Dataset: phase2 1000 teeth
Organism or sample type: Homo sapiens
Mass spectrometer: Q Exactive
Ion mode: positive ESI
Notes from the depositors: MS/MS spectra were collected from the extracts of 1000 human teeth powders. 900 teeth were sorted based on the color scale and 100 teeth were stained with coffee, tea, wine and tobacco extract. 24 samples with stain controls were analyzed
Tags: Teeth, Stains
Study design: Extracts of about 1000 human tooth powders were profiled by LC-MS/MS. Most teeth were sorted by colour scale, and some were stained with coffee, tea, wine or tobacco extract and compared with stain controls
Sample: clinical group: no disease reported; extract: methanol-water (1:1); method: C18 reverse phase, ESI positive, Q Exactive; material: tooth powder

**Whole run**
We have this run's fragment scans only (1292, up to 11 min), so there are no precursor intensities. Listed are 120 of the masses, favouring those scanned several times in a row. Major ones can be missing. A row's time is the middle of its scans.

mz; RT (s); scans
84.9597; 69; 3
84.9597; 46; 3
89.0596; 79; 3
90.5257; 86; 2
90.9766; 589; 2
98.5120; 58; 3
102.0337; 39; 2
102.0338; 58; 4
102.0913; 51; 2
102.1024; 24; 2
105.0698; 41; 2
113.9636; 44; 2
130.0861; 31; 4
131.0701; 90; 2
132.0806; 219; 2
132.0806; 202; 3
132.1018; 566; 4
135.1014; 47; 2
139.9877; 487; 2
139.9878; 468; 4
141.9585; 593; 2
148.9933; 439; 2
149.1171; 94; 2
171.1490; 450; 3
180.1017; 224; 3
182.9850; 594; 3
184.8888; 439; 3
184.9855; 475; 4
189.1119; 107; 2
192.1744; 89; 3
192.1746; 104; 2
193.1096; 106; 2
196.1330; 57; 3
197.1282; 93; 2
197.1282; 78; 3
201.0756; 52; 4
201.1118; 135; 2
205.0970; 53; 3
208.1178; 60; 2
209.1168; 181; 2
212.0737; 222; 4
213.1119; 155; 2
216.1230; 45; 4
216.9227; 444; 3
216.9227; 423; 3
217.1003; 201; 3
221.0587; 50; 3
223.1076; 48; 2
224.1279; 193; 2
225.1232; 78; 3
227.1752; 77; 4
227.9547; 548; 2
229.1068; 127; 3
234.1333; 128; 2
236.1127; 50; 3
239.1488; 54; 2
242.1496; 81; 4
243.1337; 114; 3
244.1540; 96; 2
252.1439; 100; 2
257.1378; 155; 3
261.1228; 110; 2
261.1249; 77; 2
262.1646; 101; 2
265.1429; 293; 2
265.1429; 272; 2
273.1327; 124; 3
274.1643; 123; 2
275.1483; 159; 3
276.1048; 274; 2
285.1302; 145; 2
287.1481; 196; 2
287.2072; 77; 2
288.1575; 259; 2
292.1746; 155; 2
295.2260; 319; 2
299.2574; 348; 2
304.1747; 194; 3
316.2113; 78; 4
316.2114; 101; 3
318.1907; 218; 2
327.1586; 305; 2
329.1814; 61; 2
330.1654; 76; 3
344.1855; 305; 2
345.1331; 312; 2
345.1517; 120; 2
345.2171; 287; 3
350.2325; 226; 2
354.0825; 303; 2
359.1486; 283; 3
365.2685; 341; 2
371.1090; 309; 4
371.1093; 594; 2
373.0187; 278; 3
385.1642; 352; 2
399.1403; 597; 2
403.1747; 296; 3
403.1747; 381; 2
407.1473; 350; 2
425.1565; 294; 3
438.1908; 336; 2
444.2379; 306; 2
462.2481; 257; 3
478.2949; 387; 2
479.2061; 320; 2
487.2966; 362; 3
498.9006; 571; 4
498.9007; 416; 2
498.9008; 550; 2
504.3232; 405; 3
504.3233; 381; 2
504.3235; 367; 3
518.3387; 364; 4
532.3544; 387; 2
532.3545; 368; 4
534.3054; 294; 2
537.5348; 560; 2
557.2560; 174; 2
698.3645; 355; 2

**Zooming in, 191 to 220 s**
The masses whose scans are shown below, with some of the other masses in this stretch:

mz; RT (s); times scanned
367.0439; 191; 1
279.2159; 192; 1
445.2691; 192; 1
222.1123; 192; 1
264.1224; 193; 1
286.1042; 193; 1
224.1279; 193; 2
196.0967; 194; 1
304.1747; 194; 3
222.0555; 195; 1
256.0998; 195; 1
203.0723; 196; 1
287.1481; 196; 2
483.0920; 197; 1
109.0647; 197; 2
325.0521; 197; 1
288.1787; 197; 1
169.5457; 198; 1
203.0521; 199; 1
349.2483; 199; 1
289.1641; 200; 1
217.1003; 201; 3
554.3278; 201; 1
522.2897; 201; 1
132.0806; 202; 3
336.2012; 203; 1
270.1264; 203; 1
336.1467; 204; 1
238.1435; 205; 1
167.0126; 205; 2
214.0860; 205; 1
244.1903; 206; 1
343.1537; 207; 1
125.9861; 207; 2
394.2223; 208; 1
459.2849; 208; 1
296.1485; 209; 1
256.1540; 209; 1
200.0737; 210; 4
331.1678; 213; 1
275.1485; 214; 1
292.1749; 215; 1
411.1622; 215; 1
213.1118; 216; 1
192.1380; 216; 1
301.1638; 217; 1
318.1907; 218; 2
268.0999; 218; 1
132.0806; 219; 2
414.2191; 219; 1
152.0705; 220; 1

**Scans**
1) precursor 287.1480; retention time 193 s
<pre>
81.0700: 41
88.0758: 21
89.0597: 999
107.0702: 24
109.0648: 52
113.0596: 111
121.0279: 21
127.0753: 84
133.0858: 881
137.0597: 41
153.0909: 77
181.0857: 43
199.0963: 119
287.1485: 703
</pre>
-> Candidate ion formulas, none certain: C14H23O6+ 0.65. The first would be C14H22O6 as [M+H]+. Under C14H23O6+: assigned ions: 199.0963 C10H15O4+, 181.0857 C10H13O3+, 153.0909 C9H13O2+, 137.0597 C8H9O2+, 133.0858 C6H13O3+, 127.0753 C7H11O2+, 113.0596 C6H9O2+, 109.0648 C7H9O+, 89.0597 C4H9O2+, 81.0700 C6H9+. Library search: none.

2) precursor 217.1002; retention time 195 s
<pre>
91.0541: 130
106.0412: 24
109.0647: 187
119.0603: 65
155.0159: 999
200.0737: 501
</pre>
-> The ion is C9H17N2O2S+. Some main peaks are unassigned, so the spectrum may be mixed.

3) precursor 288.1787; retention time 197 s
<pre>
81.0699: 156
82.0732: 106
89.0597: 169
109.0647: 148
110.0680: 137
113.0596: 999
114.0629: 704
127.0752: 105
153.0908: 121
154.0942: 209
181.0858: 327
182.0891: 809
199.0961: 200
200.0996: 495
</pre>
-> Low-mass fragments fit 127.0752 C7H11O2+, 113.0596 C6H9O2+, 109.0647 C7H9O+, 89.0597 C4H9O2+, 81.0699 C6H9+. No formula scored well. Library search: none.

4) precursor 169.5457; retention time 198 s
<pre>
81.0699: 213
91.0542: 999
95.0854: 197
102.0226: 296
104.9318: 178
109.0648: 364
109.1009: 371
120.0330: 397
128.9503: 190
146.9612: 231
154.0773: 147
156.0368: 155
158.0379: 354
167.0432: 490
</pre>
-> No formula scored well. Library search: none.

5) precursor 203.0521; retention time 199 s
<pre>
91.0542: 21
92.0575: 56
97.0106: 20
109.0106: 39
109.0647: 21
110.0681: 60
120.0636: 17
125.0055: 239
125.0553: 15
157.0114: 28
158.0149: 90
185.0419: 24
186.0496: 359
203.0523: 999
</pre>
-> [M+H]+ of C12H10OS; best candidate, uncertain: Diphenylsulfoxide, [O-][S+](c1ccccc1)c1ccccc1. (p = 0.63). Likely class: Benzene and substituted derivatives.
Chance of each structure for C12H10OS [M+H]+: Diphenylsulfoxide, [O-][S+](c1ccccc1)c1ccccc1 (0.63); none of these (0.37)
Peak assignments: 91.0542 C7H7+; 97.0106 C5H5S+; 109.0106 C6H5S+; 125.0055 C6H5OS+; 185.0419 C12H9S+; 186.0496 C12H10S+•; 203.0523 C12H11OS+ (precursor)

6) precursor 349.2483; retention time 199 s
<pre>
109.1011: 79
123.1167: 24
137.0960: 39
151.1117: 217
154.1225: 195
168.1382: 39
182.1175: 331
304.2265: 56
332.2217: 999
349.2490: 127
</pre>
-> The ion is C20H33N2O3+. (p = 0.97).
Peak assignments: 109.1011 C8H13+; 151.1117 C10H15O+; 154.1225 C9H16NO+; 182.1175 C10H16NO2+; 304.2265 C19H30NO2+; 332.2217 C20H30NO3+; 349.2490 C20H33N2O3+ (precursor)

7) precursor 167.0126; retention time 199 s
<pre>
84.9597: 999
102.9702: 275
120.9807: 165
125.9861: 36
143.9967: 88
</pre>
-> Reads as inorganic or metal-containing ion. (p = 0.80)

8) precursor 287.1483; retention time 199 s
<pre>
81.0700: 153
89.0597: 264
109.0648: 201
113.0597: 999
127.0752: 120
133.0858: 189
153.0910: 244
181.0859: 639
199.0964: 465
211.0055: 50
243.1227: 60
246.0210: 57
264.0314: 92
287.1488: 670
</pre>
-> Ion C14H23O6+, likely [M+H]+ of C14H22O6; structure open. A better scan would help confirm this. (p = 0.86).
Peak assignments: 81.0700 C6H9+; 89.0597 C4H9O2+; 109.0648 C7H9O+; 113.0597 C6H9O2+; 127.0752 C7H11O2+; 133.0858 C6H13O3+; 153.0910 C9H13O2+; 181.0859 C10H13O3+; 199.0964 C10H15O4+; 243.1227 C12H19O5+; 287.1488 C14H23O6+ (precursor)

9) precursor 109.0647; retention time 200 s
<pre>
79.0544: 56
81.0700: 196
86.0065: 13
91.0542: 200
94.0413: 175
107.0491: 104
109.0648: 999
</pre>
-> The ion is C7H9O+. (p = 1.00). Likely class: Phenols.
Peak assignments: 79.0544 C6H7+; 81.0700 C6H9+; 91.0542 C7H7+; 94.0413 C6H6O+•; 109.0648 C7H9O+ (precursor)

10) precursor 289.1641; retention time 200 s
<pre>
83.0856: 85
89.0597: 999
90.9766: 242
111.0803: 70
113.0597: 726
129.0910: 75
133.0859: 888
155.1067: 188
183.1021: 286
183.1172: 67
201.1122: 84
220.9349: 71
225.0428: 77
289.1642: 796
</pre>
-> Ion C14H25O6+, likely [M+H]+ of C14H24O6; structure open. A better scan would help confirm this. (p = 0.85).
Peak assignments: 83.0856 C6H11+; 89.0597 C4H9O2+; 111.0803 C7H11O+; 113.0597 C6H9O2+; 129.0910 C7H13O2+; 133.0859 C6H13O3+; 155.1067 C9H15O2+; 183.1021 C10H15O3+; 201.1122 C10H17O4+; 289.1642 C14H25O6+ (precursor)

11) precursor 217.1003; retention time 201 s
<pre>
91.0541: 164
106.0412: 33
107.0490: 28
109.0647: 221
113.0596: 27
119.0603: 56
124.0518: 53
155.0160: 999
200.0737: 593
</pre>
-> The ion is C9H17N2O2S+. Some main peaks are unassigned, so the spectrum may be mixed.

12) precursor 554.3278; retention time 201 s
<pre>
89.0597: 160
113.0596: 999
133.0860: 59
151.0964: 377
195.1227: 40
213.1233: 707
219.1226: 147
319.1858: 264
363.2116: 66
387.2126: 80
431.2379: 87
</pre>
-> Low-mass fragments fit 151.0964 C6H15O4+, 133.0860 C6H13O3+, 113.0596 C6H9O2+, 89.0597 C4H9O2+. No formula scored well. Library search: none.

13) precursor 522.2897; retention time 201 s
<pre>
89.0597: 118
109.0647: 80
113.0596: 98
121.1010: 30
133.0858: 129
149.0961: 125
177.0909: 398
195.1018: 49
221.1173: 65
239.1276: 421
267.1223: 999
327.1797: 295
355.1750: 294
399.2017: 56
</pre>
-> Ion C24H44NO11+, likely [M+NH4]+ of C24H40O11; structure open. (p = 0.85).
Peak assignments: 89.0597 C4H9O2+; 109.0647 C7H9O+; 113.0596 C6H9O2+; 133.0858 C6H13O3+; 149.0961 C10H13O+; 177.0909 C11H13O2+; 195.1018 C11H15O3+; 221.1173 C13H17O3+; 239.1276 C13H19O4+; 267.1223 C14H19O5+; 327.1797 C17H27O6+

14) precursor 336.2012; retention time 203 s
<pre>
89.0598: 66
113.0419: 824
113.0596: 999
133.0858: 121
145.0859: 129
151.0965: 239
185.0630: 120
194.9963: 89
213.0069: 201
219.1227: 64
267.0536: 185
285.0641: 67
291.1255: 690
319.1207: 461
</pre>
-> Ion C15H30NO7+, likely [M+NH4]+ of C15H26O7; structure open. Some main peaks are unassigned, so the spectrum may be mixed.

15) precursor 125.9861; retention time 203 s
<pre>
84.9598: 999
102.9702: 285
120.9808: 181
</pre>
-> Probably not a sample metabolite as such: calcium adduct ion, CaC3H4NO2+. (p = 0.65)

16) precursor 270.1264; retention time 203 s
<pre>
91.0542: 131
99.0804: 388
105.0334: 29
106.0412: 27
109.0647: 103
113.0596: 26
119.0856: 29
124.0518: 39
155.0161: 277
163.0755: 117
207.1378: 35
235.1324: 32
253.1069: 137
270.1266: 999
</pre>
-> Low-mass fragments fit 119.0856 C9H11+, 113.0596 C6H9O2+, 109.0647 C7H9O+, 99.0804 C6H11O+, 91.0542 C7H7+. No formula scored well. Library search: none.

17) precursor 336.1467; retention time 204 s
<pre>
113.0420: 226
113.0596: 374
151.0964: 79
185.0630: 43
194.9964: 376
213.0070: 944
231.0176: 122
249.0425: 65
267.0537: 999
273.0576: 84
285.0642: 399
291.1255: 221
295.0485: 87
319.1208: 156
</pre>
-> Best ion formula, uncertain: C14H26NO6S+. A better scan would help confirm this. Some main peaks are unassigned, so the spectrum may be mixed.

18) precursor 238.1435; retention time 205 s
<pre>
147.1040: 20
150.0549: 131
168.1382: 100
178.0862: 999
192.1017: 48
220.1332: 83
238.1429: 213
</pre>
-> Ion C13H20NO3+, likely [M+H]+ of C13H19NO3; structure open. (p = 0.99).
Chance of each structure for C13H19NO3 [M+H]+: CCOC(=O)c1ccc(NCCC(C)O)cc1 (in silico) (0.25); none of these (0.75)
Peak assignments: 150.0549 C8H8NO2+; 168.1382 C10H18NO+; 178.0862 C10H12NO2+; 192.1017 C11H14NO2+; 220.1332 C13H18NO2+; 238.1429 C13H20NO3+ (precursor)

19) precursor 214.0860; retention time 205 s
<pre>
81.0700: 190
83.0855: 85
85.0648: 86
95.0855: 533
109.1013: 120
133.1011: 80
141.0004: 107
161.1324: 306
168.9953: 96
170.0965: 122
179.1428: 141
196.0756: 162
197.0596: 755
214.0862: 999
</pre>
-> Best ion formula, uncertain: C13H12NO2+.

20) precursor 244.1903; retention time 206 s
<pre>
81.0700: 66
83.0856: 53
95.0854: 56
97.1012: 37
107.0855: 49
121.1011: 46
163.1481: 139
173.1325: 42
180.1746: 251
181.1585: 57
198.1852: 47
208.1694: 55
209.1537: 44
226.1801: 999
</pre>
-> Ion C13H26NO3+, likely [M+H]+ of C13H25NO3; structure open. (p = 0.98). Likely class: Fatty Acyls.
Chance of each structure for C13H25NO3 [M+H]+: 13-amino-13-oxotridecanoic acid, NC(=O)CCCCCCCCCCCC(=O)O (in silico) (0.21); none of these (0.79)
Peak assignments: 81.0700 C6H9+; 83.0856 C6H11+; 95.0854 C7H11+; 107.0855 C8H11+; 121.1011 C9H13+; 163.1481 C12H19+; 173.1325 C13H17+; 180.1746 C12H22N+; 181.1585 C12H21O+; 198.1852 C12H24NO+; 208.1694 C13H22NO+; 209.1537 C13H21O2+; 226.1801 C13H24NO2+

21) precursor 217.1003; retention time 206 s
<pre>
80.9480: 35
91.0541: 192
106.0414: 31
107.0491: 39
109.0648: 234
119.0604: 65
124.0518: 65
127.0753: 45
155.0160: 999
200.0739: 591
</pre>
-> Ion C9H17N2O2S+, likely [M+NH4]+ of C9H13NO2S; structure open. (p = 0.94). Likely class: Benzene and substituted derivatives.
Chance of each structure for C9H13NO2S [M+NH4]+: N1,N1,4-trimethylbenzene-1-sulfonamide, Cc1ccc(S(=O)(=O)N(C)C)cc1 (0.10); Ethyl tosylamide, CCNS(=O)(=O)c1ccc(C)cc1 (0.04); none of these (0.86)
Peak assignments: 91.0541 C7H7+; 109.0648 C7H9O+; 119.0604 C7H7N2+; 127.0753 C7H11O2+; 200.0739 C9H14NO2S+

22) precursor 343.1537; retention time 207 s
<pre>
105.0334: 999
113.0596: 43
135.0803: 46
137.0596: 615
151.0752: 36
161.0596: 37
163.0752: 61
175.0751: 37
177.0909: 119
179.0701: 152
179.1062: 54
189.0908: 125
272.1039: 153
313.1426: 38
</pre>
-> The ion is C20H23O5+. (p = 0.98).
Peak assignments: 105.0334 C7H5O+; 113.0596 C6H9O2+; 135.0803 C9H11O+; 137.0596 C8H9O2+; 163.0752 C10H11O2+; 177.0909 C11H13O2+; 179.0701 C10H11O3+; 179.1062 C11H15O2+; 189.0908 C12H13O2+; 272.1039 C16H16O4+•

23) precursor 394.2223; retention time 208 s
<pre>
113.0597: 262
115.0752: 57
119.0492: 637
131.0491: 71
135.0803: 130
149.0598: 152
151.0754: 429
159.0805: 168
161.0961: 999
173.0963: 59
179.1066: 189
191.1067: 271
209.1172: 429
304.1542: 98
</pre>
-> Ion C21H32NO6+, likely [M+NH4]+ of C21H28O6; structure open. (p = 0.92).
Peak assignments: 113.0597 C6H9O2+; 115.0752 C6H11O2+; 119.0492 C8H7O+; 131.0491 C9H7O+; 135.0803 C9H11O+; 149.0598 C9H9O2+; 151.0754 C9H11O2+; 159.0805 C11H11O+; 161.0961 C11H13O+; 173.0963 C12H13O+; 179.1066 C11H15O2+; 191.1067 C12H15O2+; 209.1172 C12H17O3+; 304.1542 C17H22NO4+

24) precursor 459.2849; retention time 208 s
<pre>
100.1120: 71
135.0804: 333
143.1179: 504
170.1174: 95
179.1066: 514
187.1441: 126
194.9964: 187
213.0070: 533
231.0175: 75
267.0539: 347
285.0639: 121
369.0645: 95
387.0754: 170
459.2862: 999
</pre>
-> Ion C26H39N2O5+, likely [M+H]+ of C26H38N2O5; structure open. (p = 0.91). Likely class: Benzene and substituted derivatives. A better scan would help confirm this.
Chance of each structure for C26H38N2O5 [M+H]+: CC(C)(c1ccc(OCCO)cc1)c1ccc(OCCOC(=O)NCCCCCCN)cc1 (in silico) (0.18); none of these (0.82)
Peak assignments: 100.1120 C6H14N+; 135.0804 C9H11O+; 143.1179 C7H15N2O+; 170.1174 C9H16NO2+; 179.1066 C11H15O2+; 187.1441 C9H19N2O2+; 459.2862 C26H39N2O5+ (precursor)

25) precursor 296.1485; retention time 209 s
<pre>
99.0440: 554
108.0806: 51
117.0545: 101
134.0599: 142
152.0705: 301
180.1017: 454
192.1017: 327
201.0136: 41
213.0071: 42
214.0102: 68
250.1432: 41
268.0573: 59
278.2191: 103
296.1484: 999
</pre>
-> Best ion formula, uncertain: C15H22NO5+. (p = 0.53).
Peak assignments: 99.0440 C5H7O2+; 108.0806 C7H10N+; 117.0545 C5H9O3+; 134.0599 C8H8NO+; 152.0705 C8H10NO2+; 180.1017 C10H14NO2+; 192.1017 C11H14NO2+; 250.1432 C14H20NO3+; 296.1484 C15H22NO5+ (precursor)

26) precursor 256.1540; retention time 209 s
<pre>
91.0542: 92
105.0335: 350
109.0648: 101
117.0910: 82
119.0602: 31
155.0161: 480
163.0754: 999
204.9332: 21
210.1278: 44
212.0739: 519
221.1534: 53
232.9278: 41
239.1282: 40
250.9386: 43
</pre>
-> Best ion formula, uncertain: C13H22NO4+. (p = 0.82).
Peak assignments: 91.0542 C7H7+; 105.0335 C7H5O+; 109.0648 C7H9O+; 117.0910 C6H13O2+; 163.0754 C10H11O2+; 239.1282 C13H19O4+

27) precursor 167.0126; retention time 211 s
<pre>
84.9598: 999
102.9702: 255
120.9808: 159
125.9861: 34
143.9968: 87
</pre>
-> Reads as inorganic or metal-containing ion. (p = 0.80)

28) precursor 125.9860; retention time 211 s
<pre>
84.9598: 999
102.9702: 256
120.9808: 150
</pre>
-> Probably not a sample metabolite as such: calcium adduct ion, CaC3H4NO2+. (p = 0.65)

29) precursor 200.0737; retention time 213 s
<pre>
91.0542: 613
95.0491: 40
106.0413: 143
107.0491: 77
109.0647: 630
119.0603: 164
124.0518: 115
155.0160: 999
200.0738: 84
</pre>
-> The ion is C9H14NO2S+. (p = 1.00). Likely class: Benzene and substituted derivatives.
Peak assignments: 91.0542 C7H7+; 106.0413 C7H6O+•; 107.0491 C7H7O+; 109.0647 C7H9O+; 124.0518 C7H8O2+•; 155.0160 C7H7O2S+; 200.0738 C9H14NO2S+ (precursor)

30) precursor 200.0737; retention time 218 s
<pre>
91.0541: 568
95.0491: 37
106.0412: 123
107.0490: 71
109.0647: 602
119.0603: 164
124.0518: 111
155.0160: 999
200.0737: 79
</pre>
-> The ion is C9H14NO2S+. (p = 1.00).
Peak assignments: 91.0541 C7H7+; 106.0412 C7H6O+•; 107.0490 C7H7O+; 109.0647 C7H9O+; 124.0518 C7H8O2+•; 155.0160 C7H7O2S+; 200.0737 C9H14NO2S+ (precursor)

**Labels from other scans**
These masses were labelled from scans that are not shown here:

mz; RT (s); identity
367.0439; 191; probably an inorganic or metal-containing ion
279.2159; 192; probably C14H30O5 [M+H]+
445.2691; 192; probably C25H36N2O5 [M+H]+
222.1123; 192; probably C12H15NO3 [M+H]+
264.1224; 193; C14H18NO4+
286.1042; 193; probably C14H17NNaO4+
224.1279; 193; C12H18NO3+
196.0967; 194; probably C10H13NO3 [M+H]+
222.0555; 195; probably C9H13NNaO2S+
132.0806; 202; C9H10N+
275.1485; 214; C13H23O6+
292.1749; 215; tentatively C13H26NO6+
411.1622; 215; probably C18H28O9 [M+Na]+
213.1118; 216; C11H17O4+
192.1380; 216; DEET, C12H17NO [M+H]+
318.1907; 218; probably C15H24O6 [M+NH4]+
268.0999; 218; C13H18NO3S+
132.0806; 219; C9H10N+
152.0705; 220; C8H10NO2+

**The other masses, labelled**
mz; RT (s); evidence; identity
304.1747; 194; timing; probably [M+NH4]+ of the molecule that gives 287.1481 (C14H22O6)
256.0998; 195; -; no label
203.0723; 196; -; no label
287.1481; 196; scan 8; probably C14H22O6 [M+H]+
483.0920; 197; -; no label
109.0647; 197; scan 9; C7H9O+
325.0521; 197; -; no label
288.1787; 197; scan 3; no label
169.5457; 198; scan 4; no label
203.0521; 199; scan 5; tentatively Diphenylsulfoxide, C12H10OS [M+H]+, usually a lab contaminant
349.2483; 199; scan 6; C20H33N2O3+
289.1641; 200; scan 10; probably C14H24O6 [M+H]+
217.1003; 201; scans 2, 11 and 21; probably C9H13NO2S [M+NH4]+
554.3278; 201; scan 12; no label
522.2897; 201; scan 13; probably C24H40O11 [M+NH4]+
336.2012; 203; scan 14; probably C15H26O7 [M+NH4]+ (the spectrum may be mixed)
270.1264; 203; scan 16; no label
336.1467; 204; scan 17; tentatively C14H26NO6S+ (the spectrum may be mixed)
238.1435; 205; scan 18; probably C13H19NO3 [M+H]+
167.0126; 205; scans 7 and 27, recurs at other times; probably an inorganic or metal-containing ion (perhaps background, or a peak's tail)
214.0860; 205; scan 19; tentatively C13H12NO2+
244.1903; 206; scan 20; probably C13H25NO3 [M+H]+
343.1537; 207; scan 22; C20H23O5+
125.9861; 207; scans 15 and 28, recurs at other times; probably a calcium adduct ion (perhaps background, or a peak's tail)
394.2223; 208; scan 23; probably C21H28O6 [M+NH4]+
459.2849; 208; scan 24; probably C26H38N2O5 [M+H]+
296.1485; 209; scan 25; tentatively C15H22NO5+
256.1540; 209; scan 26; tentatively C13H22NO4+
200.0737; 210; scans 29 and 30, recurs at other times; C9H14NO2S+ (perhaps background, or a peak's tail)
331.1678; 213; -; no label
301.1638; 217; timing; probably [M+H]+ of the molecule that gives 318.1907 (C15H24O6)
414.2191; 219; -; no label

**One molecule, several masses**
- At 196 s, 2 masses probably come from one molecule, C14H22O6: 287.1481 [M+H]+ and 304.1747 [M+NH4]+.
- At 218 s, 2 masses probably come from one molecule, C15H24O6: 318.1907 [M+NH4]+ and 301.1638 [M+H]+.